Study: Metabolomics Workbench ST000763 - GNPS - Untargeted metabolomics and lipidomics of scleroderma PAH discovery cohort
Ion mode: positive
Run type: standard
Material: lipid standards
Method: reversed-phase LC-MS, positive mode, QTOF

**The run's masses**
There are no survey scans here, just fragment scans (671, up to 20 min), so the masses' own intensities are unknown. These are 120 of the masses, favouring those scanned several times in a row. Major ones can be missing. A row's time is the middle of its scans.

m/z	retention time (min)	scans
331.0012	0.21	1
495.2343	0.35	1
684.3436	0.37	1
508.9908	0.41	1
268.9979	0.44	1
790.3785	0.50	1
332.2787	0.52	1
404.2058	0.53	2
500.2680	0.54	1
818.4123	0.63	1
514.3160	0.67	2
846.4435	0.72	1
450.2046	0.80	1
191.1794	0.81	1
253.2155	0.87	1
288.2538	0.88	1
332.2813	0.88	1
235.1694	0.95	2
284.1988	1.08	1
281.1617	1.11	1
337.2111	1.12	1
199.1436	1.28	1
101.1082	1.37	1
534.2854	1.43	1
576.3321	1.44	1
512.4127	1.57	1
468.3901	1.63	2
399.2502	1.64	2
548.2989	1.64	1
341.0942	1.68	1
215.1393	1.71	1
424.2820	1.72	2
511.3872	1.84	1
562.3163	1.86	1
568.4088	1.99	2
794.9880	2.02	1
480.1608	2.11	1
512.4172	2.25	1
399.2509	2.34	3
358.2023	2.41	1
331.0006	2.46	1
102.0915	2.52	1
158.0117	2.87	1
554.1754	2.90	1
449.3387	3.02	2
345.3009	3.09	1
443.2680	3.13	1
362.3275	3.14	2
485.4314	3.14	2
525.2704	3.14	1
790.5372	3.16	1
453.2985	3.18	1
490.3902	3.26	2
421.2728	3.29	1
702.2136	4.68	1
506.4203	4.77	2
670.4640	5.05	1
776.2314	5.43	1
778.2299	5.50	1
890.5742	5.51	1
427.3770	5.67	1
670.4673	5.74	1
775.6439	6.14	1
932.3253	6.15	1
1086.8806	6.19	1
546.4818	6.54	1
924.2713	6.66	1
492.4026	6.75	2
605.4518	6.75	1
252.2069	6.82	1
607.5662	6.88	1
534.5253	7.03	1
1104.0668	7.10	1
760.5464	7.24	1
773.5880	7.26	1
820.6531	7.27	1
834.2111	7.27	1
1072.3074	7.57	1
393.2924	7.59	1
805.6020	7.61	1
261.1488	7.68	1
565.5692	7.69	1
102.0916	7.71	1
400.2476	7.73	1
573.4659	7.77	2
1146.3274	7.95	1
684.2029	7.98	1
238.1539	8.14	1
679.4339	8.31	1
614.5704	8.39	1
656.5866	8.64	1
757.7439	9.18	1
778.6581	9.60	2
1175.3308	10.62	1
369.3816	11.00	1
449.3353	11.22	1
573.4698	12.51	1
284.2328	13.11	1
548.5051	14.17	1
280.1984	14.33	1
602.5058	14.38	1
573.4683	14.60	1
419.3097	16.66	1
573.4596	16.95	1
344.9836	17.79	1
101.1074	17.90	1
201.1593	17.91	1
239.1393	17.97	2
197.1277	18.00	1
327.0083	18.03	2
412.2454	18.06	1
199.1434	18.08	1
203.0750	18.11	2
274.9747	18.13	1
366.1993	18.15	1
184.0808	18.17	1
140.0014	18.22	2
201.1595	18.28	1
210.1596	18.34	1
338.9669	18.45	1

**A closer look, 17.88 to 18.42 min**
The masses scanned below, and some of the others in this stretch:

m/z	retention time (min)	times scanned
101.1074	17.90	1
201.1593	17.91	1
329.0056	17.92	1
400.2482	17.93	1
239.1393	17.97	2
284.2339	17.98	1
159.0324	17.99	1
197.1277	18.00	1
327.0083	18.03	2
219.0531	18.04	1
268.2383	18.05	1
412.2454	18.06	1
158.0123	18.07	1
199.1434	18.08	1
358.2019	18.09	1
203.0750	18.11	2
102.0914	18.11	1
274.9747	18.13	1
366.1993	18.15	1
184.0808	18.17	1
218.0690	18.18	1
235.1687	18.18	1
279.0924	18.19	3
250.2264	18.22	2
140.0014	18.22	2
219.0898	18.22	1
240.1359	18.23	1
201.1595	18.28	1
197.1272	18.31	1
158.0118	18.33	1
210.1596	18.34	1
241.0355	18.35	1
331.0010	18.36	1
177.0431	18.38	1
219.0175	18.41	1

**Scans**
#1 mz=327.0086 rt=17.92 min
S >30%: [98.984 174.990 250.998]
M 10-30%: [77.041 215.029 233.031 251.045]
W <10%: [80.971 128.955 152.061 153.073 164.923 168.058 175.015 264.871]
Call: The ion is C9H19Cl3O4P+. A better scan would help confirm this.

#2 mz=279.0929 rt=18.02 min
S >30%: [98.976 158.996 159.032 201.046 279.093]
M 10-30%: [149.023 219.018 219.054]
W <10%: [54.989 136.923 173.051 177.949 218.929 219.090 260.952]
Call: Reads as metal adduct ion.

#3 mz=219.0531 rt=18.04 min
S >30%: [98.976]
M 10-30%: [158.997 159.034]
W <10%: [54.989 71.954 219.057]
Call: Reads as metal adduct ion.

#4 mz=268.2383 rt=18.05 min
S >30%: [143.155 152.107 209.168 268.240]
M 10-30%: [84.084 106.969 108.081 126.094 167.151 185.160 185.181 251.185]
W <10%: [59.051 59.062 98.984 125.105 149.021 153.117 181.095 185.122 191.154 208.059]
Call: Small ions: 143.155 C8H19N2+, 108.081 C7H10N+, 59.051 C3H7O+.

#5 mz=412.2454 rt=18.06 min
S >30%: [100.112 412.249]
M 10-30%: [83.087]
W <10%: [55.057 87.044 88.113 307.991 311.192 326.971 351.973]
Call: Tentative formulas, best first: C18H39NO7P+, score 0.17; C25H34NO4+, score 0.13. Small ions: 100.112 C6H14N+, 88.113 C5H14N+, 83.087 C6H11+.

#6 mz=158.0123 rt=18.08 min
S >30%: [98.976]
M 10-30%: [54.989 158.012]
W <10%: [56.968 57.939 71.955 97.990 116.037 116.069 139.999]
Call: Reads as inorganic or metal-containing ion.

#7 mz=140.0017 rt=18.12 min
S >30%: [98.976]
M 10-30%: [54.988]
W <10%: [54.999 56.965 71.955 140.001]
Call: Reads as inorganic or metal-containing ion.

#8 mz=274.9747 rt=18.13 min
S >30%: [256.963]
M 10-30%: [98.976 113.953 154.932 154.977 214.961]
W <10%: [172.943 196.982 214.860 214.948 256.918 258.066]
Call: Reads as inorganic or metal-containing ion.

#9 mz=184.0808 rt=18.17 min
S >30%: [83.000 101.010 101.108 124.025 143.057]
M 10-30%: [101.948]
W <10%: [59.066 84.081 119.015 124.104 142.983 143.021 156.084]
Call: Small ions: 84.081 C5H10N+.

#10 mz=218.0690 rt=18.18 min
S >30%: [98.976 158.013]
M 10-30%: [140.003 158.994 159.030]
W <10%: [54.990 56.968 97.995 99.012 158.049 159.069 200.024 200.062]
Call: Likely calcium adduct ion: CaC5H17NO4Na+.

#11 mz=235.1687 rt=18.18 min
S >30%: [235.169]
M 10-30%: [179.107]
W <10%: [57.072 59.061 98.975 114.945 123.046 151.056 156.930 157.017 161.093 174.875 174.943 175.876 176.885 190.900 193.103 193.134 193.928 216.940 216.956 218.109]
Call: Ion formula probably C15H23O2+. A better scan would help confirm this.

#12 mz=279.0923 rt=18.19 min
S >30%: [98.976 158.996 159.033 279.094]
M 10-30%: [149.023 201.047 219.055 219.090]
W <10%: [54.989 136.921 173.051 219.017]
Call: Reads as metal adduct ion.

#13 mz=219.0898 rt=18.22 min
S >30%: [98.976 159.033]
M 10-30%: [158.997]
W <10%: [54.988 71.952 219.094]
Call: Reads as metal adduct ion.

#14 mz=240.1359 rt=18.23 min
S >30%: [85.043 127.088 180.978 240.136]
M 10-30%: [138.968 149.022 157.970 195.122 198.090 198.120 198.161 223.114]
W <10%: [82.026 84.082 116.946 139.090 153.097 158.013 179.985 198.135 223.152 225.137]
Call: Precursor loses C3H6 to 198.090. Small ions: 84.082 C5H10N+.

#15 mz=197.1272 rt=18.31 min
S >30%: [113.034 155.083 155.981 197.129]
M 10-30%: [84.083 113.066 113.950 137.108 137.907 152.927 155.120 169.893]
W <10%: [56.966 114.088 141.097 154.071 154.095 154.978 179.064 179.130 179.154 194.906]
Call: Ion formula probably C10H17N2O2+. A better scan would help confirm this.

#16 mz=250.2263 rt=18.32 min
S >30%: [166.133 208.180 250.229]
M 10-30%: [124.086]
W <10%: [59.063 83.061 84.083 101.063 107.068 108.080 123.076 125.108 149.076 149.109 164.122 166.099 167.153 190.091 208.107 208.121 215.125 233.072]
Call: Likely formula C15H27N3 ([M+H]+, ion C15H28N3+).
Fragment ions: 250.229: C15H28N3+ (precursor); 208.180: C12H22N3+; 167.153: C10H19N2+; 166.133: C9H16N3+; 125.108: C7H13N2+; 124.086: C6H10N3+; 108.080: C7H10N+

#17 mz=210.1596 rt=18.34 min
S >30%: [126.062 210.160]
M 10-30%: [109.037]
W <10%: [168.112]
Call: Ion formula probably C11H20N3O+. A better scan would help confirm this.

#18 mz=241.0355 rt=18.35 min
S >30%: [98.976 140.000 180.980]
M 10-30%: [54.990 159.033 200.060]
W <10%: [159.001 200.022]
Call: Reads as metal adduct ion.

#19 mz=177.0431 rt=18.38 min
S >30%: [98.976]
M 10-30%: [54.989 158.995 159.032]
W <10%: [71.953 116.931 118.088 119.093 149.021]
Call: Reads as metal adduct ion.

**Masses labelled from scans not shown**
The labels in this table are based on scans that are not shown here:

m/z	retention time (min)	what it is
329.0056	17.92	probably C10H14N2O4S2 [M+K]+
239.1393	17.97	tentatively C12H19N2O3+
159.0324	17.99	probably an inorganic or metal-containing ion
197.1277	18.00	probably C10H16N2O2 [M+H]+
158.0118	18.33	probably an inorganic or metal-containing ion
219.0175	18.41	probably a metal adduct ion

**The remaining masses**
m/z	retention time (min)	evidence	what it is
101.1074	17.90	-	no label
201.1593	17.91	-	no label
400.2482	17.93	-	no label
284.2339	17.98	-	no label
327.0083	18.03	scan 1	probably C9H19Cl3O4P+
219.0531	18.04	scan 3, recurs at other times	probably a metal adduct ion (perhaps background, or a peak's tail)
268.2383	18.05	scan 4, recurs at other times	no label (perhaps background, or a peak's tail)
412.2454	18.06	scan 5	no label
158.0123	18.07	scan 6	probably an inorganic or metal-containing ion
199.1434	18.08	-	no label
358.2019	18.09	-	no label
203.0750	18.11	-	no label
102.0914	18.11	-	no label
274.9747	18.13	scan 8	probably an inorganic or metal-containing ion
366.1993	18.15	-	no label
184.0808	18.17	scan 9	no label
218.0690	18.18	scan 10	probably a calcium adduct ion
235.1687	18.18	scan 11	tentatively C15H23O2+
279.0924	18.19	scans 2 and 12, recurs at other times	probably a metal adduct ion (perhaps background, or a peak's tail)
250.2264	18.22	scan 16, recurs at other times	probably C15H27N3 [M+H]+ (perhaps background, or a peak's tail)
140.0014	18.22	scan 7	probably an inorganic or metal-containing ion
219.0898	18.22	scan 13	probably a metal adduct ion
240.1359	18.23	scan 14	no label
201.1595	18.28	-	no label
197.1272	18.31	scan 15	tentatively C10H17N2O2+
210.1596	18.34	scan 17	tentatively C11H20N3O+
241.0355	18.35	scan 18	probably a metal adduct ion
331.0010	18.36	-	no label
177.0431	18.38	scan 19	probably a metal adduct ion